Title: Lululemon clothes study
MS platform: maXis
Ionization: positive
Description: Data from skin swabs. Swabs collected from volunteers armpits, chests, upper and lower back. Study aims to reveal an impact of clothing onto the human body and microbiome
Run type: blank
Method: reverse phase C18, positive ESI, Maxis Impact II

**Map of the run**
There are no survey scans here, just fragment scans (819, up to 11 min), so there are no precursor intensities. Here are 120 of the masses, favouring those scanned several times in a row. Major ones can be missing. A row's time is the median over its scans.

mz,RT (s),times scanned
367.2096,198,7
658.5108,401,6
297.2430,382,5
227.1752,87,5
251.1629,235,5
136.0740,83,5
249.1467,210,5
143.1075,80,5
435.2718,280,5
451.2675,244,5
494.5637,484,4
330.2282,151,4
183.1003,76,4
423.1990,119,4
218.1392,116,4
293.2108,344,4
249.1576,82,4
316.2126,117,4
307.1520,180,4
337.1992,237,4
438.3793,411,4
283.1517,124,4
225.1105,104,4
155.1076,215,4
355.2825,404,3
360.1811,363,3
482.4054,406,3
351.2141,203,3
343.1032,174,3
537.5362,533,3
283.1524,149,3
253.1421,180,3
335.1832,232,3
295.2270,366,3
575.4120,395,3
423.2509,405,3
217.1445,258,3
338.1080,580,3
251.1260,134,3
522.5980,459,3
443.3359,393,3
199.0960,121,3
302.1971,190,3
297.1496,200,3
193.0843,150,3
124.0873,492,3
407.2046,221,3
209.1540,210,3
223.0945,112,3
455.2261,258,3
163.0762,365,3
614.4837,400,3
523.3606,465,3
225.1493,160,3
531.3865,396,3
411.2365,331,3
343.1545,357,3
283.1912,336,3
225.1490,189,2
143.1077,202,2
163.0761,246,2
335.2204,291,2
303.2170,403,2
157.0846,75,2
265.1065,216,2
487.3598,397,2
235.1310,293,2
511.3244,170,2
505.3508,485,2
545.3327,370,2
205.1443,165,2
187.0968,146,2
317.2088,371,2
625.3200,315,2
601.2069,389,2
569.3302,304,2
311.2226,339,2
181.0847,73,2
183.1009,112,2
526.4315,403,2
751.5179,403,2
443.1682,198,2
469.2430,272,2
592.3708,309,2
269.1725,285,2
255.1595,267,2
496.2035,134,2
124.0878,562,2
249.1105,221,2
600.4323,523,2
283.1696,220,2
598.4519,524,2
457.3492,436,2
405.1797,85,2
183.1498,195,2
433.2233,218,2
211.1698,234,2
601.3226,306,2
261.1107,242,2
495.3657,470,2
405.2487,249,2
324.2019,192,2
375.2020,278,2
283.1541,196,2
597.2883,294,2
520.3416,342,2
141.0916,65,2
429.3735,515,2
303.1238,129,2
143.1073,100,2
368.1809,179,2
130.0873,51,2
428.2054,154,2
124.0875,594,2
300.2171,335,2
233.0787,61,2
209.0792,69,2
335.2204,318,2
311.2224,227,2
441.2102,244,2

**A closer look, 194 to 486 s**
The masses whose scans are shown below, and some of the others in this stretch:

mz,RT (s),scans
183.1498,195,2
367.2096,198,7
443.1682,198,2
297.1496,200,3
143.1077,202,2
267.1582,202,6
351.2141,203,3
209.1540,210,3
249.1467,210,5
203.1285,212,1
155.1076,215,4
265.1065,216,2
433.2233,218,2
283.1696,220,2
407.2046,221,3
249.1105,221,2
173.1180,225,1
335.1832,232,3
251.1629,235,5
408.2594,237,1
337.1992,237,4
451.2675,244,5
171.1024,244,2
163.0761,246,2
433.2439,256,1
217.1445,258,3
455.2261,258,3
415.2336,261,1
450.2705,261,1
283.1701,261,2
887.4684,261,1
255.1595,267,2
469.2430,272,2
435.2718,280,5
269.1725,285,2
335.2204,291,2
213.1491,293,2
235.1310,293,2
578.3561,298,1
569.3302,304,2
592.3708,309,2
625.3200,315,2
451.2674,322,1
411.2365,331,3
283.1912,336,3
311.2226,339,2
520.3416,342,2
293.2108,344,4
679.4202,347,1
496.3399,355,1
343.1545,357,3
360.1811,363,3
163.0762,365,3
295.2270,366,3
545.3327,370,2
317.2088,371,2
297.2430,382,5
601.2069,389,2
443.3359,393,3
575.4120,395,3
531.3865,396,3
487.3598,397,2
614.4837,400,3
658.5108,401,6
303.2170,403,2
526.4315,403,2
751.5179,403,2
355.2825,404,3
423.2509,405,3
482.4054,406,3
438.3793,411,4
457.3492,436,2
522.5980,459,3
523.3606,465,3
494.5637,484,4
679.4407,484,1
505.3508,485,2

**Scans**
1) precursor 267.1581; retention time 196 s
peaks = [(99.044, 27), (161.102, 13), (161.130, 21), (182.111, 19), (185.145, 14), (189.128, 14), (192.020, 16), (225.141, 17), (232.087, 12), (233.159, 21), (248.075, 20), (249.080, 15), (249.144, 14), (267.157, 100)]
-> Best ion formula, uncertain: C15H23O4+.

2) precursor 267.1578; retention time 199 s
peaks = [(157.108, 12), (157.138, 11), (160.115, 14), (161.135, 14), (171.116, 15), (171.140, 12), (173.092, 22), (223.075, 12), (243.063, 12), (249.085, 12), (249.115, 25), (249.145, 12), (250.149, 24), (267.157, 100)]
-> Best ion formula, uncertain: C15H23O4+.

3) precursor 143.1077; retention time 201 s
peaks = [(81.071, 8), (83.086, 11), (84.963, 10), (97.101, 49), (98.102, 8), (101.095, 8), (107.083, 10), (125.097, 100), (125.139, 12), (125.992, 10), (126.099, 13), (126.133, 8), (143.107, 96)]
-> C8H15O2+; most likely C8H14O2 as [M+H]+. No structure assigned. Confidence 0.96.
Peak formulas, by exact mass: m/z 81.071 C6H9+ loss of C2H6O2 | m/z 83.086 C6H11+ loss of C2H4O2 | m/z 97.101 C7H13+ loss of CH2O2 | m/z 101.095 C6H13O+ loss of C2H2O | m/z 125.097 C8H13O+ loss of H2O | m/z 143.107 precursor
Possible structures for C8H14O2 [M+H]+ (probability): CCCC1CCCC(=O)O1 (0.21) | gamma-Octanolactone, CCCCC1CCC(=O)O1 (0.12) | not listed (0.67)

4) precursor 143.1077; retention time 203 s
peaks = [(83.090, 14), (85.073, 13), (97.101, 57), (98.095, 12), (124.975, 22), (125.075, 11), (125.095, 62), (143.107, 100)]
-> C8H15O2+; most likely C8H14O2 as [M+H]+. No structure assigned. A better scan would help confirm this. Confidence 0.89.
Peak formulas, by exact mass: m/z 97.101 C7H13+ loss of CH2O2 | m/z 125.095 C8H13O+ loss of H2O | m/z 143.107 precursor
Possible structures for C8H14O2 [M+H]+ (probability): CCCC1CCCC(=O)O1 (0.39) | 4-butyl-2-methylidene-1,3-dioxolane, C=C1OCC(CCCC)O1 (0.04) | 6,7-dimethyloxepan-2-one, CC1CCCC(=O)OC1C (0.04) | gamma-Octanolactone, CCCCC1CCC(=O)O1 (0.04) | not listed (0.49)

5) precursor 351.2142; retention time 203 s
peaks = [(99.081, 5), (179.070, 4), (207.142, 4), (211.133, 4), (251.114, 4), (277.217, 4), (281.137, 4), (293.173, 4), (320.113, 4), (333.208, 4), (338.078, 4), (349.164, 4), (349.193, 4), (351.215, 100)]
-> Best ion formula, uncertain: C20H31O5+. A better scan would help confirm this.

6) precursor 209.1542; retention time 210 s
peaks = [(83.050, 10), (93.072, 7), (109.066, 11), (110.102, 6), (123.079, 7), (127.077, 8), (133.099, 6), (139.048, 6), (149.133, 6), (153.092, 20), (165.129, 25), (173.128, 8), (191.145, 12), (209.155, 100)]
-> Composition C13H21O2+; not identified further. Confidence 0.97.
Peak formulas, by exact mass: m/z 83.050 C5H7O+ loss of C8H14O | m/z 109.066 C7H9O+ loss of C6H12O | m/z 123.079 C8H11O+ loss of C5H10O | m/z 127.077 C7H11O2+ loss of C6H10 | m/z 149.133 C11H17+ loss of C2H4O2 | m/z 153.092 C9H13O2+ loss of C4H8 | m/z 165.129 C11H17O+ loss of C2H4O | m/z 191.145 C13H19O+ loss of H2O | m/z 209.155 precursor
Possible structures for C13H20O2 [M+H]+ (probability): CC(=O)C=CC12OC1(C)CCCC2(C)C (0.23) | CC1CC=C2C(C)(C)CC(=O)CC2(C)O1 (0.04) | 2,3,5-trimethyl-6-pent-2-en-2-yl-2,3-dihydropyran-4-one, CCC=C(C)C1=C(C)C(=O)C(C)C(C)O1 (0.04) | not listed (0.69)

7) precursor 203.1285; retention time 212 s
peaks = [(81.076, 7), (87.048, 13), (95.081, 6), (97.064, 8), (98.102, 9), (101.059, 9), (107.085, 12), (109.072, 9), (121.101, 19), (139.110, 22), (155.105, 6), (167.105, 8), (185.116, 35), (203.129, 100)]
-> C10H19O4+; most likely C10H18O4 as [M+H]+. No structure assigned. Confidence 0.81.
Peak formulas, by exact mass: m/z 97.064 C6H9O+ loss of C4H10O3 | m/z 101.059 C5H9O2+ loss of C5H10O2 | m/z 107.085 C8H11+ | m/z 121.101 C9H13+ | m/z 139.110 C9H15O+ loss of CH2O2 + H2O | m/z 155.105 C9H15O2+ loss of CH4O2 | m/z 167.105 C10H15O2+ loss of 2 H2O | m/z 185.116 C10H17O3+ loss of H2O | m/z 203.129 precursor
Possible structures for C10H18O4 [M+H]+ (probability): Sebacic acid, O=C(O)CCCCCCCCC(=O)O (0.30) | not listed (0.70)

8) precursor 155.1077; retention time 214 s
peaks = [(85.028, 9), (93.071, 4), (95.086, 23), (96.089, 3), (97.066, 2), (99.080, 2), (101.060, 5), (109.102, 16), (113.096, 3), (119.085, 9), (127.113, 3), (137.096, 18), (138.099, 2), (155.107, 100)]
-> Composition C9H15O2+; not identified further. Confidence 1.00.
Peak formulas, by exact mass: m/z 85.028 C4H5O2+ loss of C5H10 | m/z 93.071 C7H9+ loss of C2H6O2 | m/z 95.086 C7H11+ loss of C2H4O2 | m/z 97.066 C6H9O+ loss of C3H6O | m/z 99.080 C6H11O+ loss of C3H4O | m/z 101.060 C5H9O2+ loss of C4H6 | m/z 109.102 C8H13+ loss of CH2O2 | m/z 113.096 C7H13O+ loss of C2H2O | m/z 119.085 C9H11+ loss of 2 H2O | m/z 127.113 C8H15O+ loss of CO | m/z 137.096 C9H13O+ loss of H2O | m/z 155.107 precursor

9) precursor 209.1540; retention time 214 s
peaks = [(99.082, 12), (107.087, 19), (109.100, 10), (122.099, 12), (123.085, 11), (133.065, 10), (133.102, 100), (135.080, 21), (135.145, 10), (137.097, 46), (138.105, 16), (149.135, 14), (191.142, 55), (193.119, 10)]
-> Composition C13H21O2+; not identified further. Confidence 0.98.
Peak formulas, by exact mass: m/z 99.082 C6H11O+ loss of C7H10O | m/z 107.087 C8H11+ loss of C5H10O2 | m/z 109.100 C8H13+ loss of C5H8O2 | m/z 133.102 C10H13+ loss of C3H8O2 | m/z 135.080 C9H11O+ loss of C4H10O | m/z 137.097 C9H13O+ loss of C4H8O | m/z 191.142 C13H19O+ loss of H2O
Possible structures for C13H20O2 [M+H]+ (probability): CC(=O)C=CC12OC1(C)CCCC2(C)C (0.19) | CC1=CC(=O)CC(C)(C)C1C=CC(C)O (0.04) | not listed (0.77)

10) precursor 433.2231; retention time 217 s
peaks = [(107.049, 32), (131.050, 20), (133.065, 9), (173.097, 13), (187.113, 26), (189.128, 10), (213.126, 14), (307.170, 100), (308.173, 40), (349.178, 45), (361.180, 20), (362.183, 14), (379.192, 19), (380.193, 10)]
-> C24H33O7+; most likely C24H32O7 as [M+H]+. No structure assigned. Confidence 0.96.
Peak formulas, by exact mass: m/z 107.049 C7H7O+ | m/z 131.050 C9H7O+ | m/z 133.065 C9H9O+ | m/z 173.097 C12H13O+ | m/z 187.113 C13H15O+ | m/z 189.128 C13H17O+ | m/z 213.126 C15H17O+ | m/z 307.170 C21H23O2+ | m/z 349.178 C23H25O3+ | m/z 361.180 C24H25O3+ | m/z 379.192 C24H27O4+ loss of 3 H2O

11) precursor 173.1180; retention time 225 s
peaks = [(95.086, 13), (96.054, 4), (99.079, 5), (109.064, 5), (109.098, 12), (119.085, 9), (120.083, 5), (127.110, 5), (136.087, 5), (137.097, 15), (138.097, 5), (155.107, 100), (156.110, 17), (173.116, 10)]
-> C9H17O3+; most likely C9H16O3 as [M+H]+. No structure assigned. Confidence 0.95.
Peak formulas, by exact mass: m/z 95.086 C7H11+ loss of C2H6O3 | m/z 99.079 C6H11O+ loss of C3H6O2 | m/z 109.064 C7H9O+ | m/z 119.085 C9H11+ loss of 3 H2O | m/z 137.097 C9H13O+ loss of 2 H2O | m/z 155.107 C9H15O2+ loss of H2O | m/z 173.116 precursor
Possible structures for C9H16O3 [M+H]+ (probability): 4-oxononanoic acid, CCCCCC(=O)CCC(=O)O (0.20) | 6-(2-hydroxybutyl)oxan-2-one, CCC(O)CC1CCCC(=O)O1 (0.06) | not listed (0.74)

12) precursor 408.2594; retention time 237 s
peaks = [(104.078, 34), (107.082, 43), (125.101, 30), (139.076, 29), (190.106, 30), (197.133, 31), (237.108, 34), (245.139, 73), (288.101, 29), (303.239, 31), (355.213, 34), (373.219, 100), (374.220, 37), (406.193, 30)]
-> Composition C19H38NO8+; not identified further. This ion alone may not settle the call. Confidence 0.94.
Peak formulas, by exact mass: m/z 139.076 C8H11O2+ | m/z 190.106 C8H16NO4+ | m/z 197.133 C15H17+ | m/z 245.139 C12H21O5+ loss of C7H17NO3 | m/z 355.213 C19H31O6+ loss of 2 H2O + NH3 | m/z 373.219 C19H33O7+ loss of H2O + NH3

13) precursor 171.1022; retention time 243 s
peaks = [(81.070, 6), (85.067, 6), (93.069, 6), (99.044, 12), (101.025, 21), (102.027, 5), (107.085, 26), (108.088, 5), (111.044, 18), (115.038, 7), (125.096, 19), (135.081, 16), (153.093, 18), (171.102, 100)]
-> Composition C9H15O3+; not identified further. Confidence 1.00.
Peak formulas, by exact mass: m/z 81.070 C6H9+ loss of C3H6O3 | m/z 93.069 C7H9+ loss of C2H6O3 | m/z 99.044 C5H7O2+ loss of C4H8O | m/z 101.025 C4H5O3+ loss of C5H10 | m/z 107.085 C8H11+ loss of CH2O2 + H2O | m/z 111.044 C6H7O2+ loss of C3H8O | m/z 115.038 C5H7O3+ loss of C4H8 | m/z 125.096 C8H13O+ loss of CH2O2 | m/z 135.081 C9H11O+ loss of 2 H2O | m/z 153.093 C9H13O2+ loss of H2O | m/z 171.102 precursor

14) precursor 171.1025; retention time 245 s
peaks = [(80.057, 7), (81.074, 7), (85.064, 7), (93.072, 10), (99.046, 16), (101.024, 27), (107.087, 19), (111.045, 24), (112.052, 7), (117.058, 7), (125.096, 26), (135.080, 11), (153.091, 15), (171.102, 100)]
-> Composition C9H15O3+; not identified further. Confidence 1.00.
Peak formulas, by exact mass: m/z 85.064 C5H9O+ loss of C4H6O2 | m/z 99.046 C5H7O2+ loss of C4H8O | m/z 101.024 C4H5O3+ loss of C5H10 | m/z 107.087 C8H11+ loss of CH2O2 + H2O | m/z 111.045 C6H7O2+ loss of C3H8O | m/z 125.096 C8H13O+ loss of CH2O2 | m/z 135.080 C9H11O+ loss of 2 H2O | m/z 153.091 C9H13O2+ loss of H2O | m/z 171.102 precursor

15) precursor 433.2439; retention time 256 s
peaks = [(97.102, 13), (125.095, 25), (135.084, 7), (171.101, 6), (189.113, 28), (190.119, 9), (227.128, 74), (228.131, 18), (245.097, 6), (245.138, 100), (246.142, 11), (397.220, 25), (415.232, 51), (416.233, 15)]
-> Best ion formula, uncertain: C21H37O9+.
Peak formulas, by exact mass: m/z 97.102 C7H13+ | m/z 125.095 C8H13O+ | m/z 171.101 C9H15O3+ | m/z 189.113 C9H17O4+ | m/z 227.128 C12H19O4+ | m/z 245.138 C12H21O5+ loss of C9H16O4 | m/z 397.220 C21H33O7+ loss of 2 H2O | m/z 415.232 C21H35O8+ loss of H2O

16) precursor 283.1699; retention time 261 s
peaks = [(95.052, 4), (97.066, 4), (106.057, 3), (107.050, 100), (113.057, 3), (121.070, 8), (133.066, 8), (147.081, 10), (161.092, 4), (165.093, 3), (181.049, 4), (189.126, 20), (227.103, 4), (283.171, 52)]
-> Composition C19H23O2+; not identified further. Confidence 1.00.
Peak formulas, by exact mass: m/z 107.050 C7H7O+ loss of C12H16O | m/z 133.066 C9H9O+ loss of C10H14O | m/z 147.081 C10H11O+ loss of C9H12O | m/z 189.126 C13H17O+ loss of C6H6O | m/z 283.171 precursor
Possible structures for C19H24O3 [M+H-H2O]+ (probability): Centrolobol, Oc1ccc(CCCCC(O)CCc2ccc(O)cc2)cc1 (0.10) | not listed (0.90)

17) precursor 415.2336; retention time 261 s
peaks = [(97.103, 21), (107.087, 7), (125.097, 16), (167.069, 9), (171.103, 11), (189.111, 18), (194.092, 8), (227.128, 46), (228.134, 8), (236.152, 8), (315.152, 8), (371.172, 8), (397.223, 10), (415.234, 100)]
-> Composition C21H35O8+; not identified further. Possibly formed in the source. Confidence 0.96.
Peak formulas, by exact mass: m/z 97.103 C7H13+ | m/z 107.087 C8H11+ | m/z 125.097 C8H13O+ | m/z 167.069 C9H11O3+ | m/z 171.103 C9H15O3+ | m/z 189.111 C9H17O4+ | m/z 227.128 C12H19O4+ loss of C9H16O4 | m/z 371.172 C18H27O8+ loss of C3H8 | m/z 397.223 C21H33O7+ loss of H2O | m/z 415.234 precursor

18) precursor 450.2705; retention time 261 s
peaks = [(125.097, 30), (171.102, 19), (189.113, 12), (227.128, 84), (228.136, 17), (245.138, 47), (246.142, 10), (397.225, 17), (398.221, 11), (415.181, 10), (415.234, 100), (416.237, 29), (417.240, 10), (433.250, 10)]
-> Best ion formula, uncertain: C21H40NO9+.
Peak formulas, by exact mass: m/z 125.097 C8H13O+ | m/z 171.102 C9H15O3+ | m/z 189.113 C9H17O4+ | m/z 227.128 C12H19O4+ | m/z 245.138 C12H21O5+ | m/z 397.225 C21H33O7+ loss of 2 H2O + NH3 | m/z 398.221 C20H32NO7+ | m/z 415.234 C21H35O8+ loss of H2O + NH3

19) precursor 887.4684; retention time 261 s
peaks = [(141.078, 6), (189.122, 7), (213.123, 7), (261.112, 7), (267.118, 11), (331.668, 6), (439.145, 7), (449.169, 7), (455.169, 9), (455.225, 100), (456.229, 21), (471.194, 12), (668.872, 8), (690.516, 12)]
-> Best ion formula, uncertain: C42H72NaO18+.
Peak formulas, by exact mass: m/z 213.123 C13H18NaO+

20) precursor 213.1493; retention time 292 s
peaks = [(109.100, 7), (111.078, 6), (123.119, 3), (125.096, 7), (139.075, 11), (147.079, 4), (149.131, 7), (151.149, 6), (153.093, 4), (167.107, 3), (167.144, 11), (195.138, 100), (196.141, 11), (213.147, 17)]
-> C12H21O3+; most likely C12H20O3 as [M+H]+. No structure assigned. Confidence 0.81.
Peak formulas, by exact mass: m/z 109.100 C8H13+ loss of C4H8O3 | m/z 125.096 C8H13O+ loss of C4H8O2 | m/z 139.075 C8H11O2+ loss of C4H10O | m/z 147.079 C10H11O+ | m/z 149.131 C11H17+ loss of CH2O2 + H2O | m/z 151.149 C11H19+ loss of CH2O3 | m/z 153.093 C9H13O2+ loss of C3H8O | m/z 167.144 C11H19O+ loss of CH2O2 | m/z 195.138 C12H19O2+ loss of H2O | m/z 213.147 precursor

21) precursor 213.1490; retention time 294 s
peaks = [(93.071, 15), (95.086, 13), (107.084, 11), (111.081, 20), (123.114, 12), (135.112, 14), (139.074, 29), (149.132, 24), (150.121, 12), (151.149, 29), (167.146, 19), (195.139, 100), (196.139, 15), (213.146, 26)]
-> C12H21O3+; most likely C12H20O3 as [M+H]+. No structure assigned. Confidence 0.91.
Peak formulas, by exact mass: m/z 93.071 C7H9+ loss of C5H12O3 | m/z 95.086 C7H11+ loss of C5H10O3 | m/z 107.084 C8H11+ loss of C4H10O3 | m/z 111.081 C7H11O+ loss of C5H10O2 | m/z 139.074 C8H11O2+ loss of C4H10O | m/z 149.132 C11H17+ loss of CH2O2 + H2O | m/z 151.149 C11H19+ loss of CH2O3 | m/z 195.139 C12H19O2+ loss of H2O | m/z 213.146 precursor

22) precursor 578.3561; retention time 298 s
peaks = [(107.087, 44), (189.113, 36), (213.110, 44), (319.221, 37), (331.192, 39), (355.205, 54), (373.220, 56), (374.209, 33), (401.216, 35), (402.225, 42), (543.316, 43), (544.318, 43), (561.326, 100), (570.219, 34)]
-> Best ion formula, uncertain: C28H52NO11+. A better scan would help confirm this. Confidence 0.87.
Peak formulas, by exact mass: m/z 107.087 C8H11+ | m/z 189.113 C9H17O4+ | m/z 213.110 C11H17O4+ | m/z 373.220 C19H33O7+ | m/z 401.216 C20H33O8+ loss of C8H19NO3 | m/z 543.316 C28H47O10+ loss of H2O + NH3 | m/z 544.318 C27H46NO10+ | m/z 561.326 C28H49O11+ loss of NH3

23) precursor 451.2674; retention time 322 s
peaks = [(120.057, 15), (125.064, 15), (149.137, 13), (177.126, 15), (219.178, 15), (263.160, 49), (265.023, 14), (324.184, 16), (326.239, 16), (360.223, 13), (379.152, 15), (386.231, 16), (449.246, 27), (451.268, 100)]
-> No confident formula. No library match.

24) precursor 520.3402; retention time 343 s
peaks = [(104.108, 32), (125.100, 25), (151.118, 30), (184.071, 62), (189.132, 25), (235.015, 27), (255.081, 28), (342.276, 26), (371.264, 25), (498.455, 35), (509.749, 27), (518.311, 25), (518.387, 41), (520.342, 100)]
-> [M+H]+ of LPC 18:2, C26H50NO7P (rule-based lipid annotation). The chain is known only by its carbons and double bonds.
Peak formulas, by exact mass: m/z 104.108 C5H14NO+ | m/z 184.071 C5H15NO4P+ | m/z 520.342 precursor

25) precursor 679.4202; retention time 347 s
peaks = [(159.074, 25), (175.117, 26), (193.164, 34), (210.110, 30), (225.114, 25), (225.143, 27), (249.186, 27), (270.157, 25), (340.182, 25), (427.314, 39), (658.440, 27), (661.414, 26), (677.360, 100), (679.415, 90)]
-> Neutral losses: H2O to 661.414. No confident formula. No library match.

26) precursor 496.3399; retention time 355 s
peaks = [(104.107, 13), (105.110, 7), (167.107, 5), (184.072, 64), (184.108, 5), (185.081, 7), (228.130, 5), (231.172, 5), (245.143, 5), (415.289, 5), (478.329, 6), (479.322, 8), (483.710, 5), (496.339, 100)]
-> lysophosphatidylcholine; LPC 16:0; C24H50NO7P; [M+H]+. Branching and the place of the chain on the backbone are not determined.
Peak formulas, by exact mass: m/z 104.107 C5H14NO+ | m/z 167.107 C10H15O2+ | m/z 184.072 C5H15NO4P+ | m/z 184.108 C6H19NO3P+ | m/z 185.081 C9H13O4+ | m/z 478.329 C24H49NO6P+ loss of H2O | m/z 496.339 precursor

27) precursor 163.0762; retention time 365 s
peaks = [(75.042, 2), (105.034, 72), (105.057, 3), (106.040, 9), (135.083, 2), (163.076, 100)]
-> Composition C10H11O2+; not identified further. Possibly formed in the source. Confidence 1.00.
Peak formulas, by exact mass: m/z 105.034 C7H5O+ loss of C3H6O | m/z 163.076 precursor

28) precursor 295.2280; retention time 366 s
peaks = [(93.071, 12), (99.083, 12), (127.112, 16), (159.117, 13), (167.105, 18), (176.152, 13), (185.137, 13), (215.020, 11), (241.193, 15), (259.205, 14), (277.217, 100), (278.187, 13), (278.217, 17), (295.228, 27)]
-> Composition C18H31O3+; not identified further. Confidence 0.96.
Peak formulas, by exact mass: m/z 93.071 C7H9+ | m/z 127.112 C8H15O+ loss of C10H16O2 | m/z 159.117 C12H15+ | m/z 167.105 C10H15O2+ loss of C8H16O | m/z 241.193 C18H25+ loss of 3 H2O | m/z 259.205 C18H27O+ loss of 2 H2O | m/z 277.217 C18H29O2+ loss of H2O | m/z 295.228 precursor

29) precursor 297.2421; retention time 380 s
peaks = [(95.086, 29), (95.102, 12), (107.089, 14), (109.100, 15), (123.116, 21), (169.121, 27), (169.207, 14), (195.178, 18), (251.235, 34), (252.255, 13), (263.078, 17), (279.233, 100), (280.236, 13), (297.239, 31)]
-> Composition C18H33O3+; not identified further. Confidence 0.98.
Peak formulas, by exact mass: m/z 95.086 C7H11+ | m/z 109.100 C8H13+ loss of C10H20O3 | m/z 123.116 C9H15+ loss of C9H18O3 | m/z 169.121 C10H17O2+ loss of C8H16O | m/z 251.235 C17H31O+ loss of CH2O2 | m/z 279.233 C18H31O2+ loss of H2O | m/z 297.239 precursor

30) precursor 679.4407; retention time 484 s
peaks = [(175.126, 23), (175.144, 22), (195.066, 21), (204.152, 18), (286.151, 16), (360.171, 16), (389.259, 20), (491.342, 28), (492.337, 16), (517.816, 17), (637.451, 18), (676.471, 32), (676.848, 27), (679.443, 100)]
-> Best ion formula, uncertain: C36H64NaO10+. This ion alone may not settle the call.

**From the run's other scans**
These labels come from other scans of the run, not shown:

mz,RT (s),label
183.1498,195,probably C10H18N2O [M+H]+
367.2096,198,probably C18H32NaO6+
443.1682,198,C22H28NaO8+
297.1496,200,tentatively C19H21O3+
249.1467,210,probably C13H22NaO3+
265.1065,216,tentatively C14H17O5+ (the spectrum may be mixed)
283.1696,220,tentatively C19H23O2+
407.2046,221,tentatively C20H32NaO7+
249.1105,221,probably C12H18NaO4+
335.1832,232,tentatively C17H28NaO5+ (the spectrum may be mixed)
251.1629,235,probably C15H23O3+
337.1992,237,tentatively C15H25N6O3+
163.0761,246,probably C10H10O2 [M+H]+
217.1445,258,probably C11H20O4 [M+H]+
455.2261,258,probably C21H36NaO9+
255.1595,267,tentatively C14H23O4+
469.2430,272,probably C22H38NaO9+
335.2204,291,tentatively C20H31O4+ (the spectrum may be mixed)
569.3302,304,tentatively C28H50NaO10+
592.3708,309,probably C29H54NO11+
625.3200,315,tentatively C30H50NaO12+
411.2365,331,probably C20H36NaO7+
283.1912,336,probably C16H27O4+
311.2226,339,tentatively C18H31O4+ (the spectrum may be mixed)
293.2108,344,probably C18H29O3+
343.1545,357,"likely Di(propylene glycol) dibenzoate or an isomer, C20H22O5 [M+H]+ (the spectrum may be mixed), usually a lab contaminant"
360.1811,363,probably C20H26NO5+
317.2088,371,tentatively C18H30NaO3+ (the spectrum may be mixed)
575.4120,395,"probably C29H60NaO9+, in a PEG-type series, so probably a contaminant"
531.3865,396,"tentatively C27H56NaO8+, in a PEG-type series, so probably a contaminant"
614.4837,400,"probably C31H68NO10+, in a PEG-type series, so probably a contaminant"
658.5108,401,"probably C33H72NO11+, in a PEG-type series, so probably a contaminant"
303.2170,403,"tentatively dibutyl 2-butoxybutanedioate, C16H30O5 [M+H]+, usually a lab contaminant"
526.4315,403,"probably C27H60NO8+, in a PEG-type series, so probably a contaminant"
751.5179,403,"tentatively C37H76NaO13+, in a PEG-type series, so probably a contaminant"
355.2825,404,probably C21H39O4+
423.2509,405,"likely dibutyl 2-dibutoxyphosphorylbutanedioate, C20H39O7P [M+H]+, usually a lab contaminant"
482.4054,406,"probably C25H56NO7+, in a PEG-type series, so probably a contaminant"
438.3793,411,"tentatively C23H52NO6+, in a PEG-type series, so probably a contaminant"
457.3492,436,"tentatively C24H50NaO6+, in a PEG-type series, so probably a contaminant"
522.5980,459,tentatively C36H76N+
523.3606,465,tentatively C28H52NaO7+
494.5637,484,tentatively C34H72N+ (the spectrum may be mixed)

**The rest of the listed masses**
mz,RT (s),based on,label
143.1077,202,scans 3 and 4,probably C8H14O2 [M+H]+
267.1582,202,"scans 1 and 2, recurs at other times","tentatively C15H23O4+ (perhaps background, or a peak's tail)"
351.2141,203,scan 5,tentatively C20H31O5+
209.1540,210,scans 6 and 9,C13H21O2+
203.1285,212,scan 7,probably C10H18O4 [M+H]+
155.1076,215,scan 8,C9H15O2+
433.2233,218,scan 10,probably C24H32O7 [M+H]+
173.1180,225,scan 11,probably C9H16O3 [M+H]+
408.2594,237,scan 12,probably C19H38NO8+
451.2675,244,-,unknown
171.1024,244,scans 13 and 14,C9H15O3+
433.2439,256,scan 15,tentatively C21H37O9+
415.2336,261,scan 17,probably C21H35O8+
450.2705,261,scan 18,tentatively C21H40NO9+
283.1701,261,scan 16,C19H23O2+
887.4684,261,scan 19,tentatively C42H72NaO18+
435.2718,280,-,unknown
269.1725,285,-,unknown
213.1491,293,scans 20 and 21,probably C12H20O3 [M+H]+
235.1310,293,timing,probably [M+Na]+ of the molecule that gives 213.1491 (C12H20O3)
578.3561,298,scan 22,tentatively C28H52NO11+
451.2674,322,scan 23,unknown
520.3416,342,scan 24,"LPC 18:2, C26H50NO7P [M+H]+"
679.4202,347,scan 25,unknown
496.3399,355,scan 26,"LPC 16:0, C24H50NO7P [M+H]+"
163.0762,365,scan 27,C10H11O2+
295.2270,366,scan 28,C18H31O3+
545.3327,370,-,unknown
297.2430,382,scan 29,C18H33O3+
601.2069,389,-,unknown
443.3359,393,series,"probably an ethoxylated polymer, one of a series 44.026 Da apart in neutral mass"
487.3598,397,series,"probably an ethoxylated polymer, one of a series 44.026 Da apart in neutral mass"
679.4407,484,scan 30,tentatively C36H64NaO10+
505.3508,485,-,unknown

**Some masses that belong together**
- At 293 s, 2 masses probably come from one molecule, C12H20O3: 213.1491 [M+H]+ and 235.1310 [M+Na]+.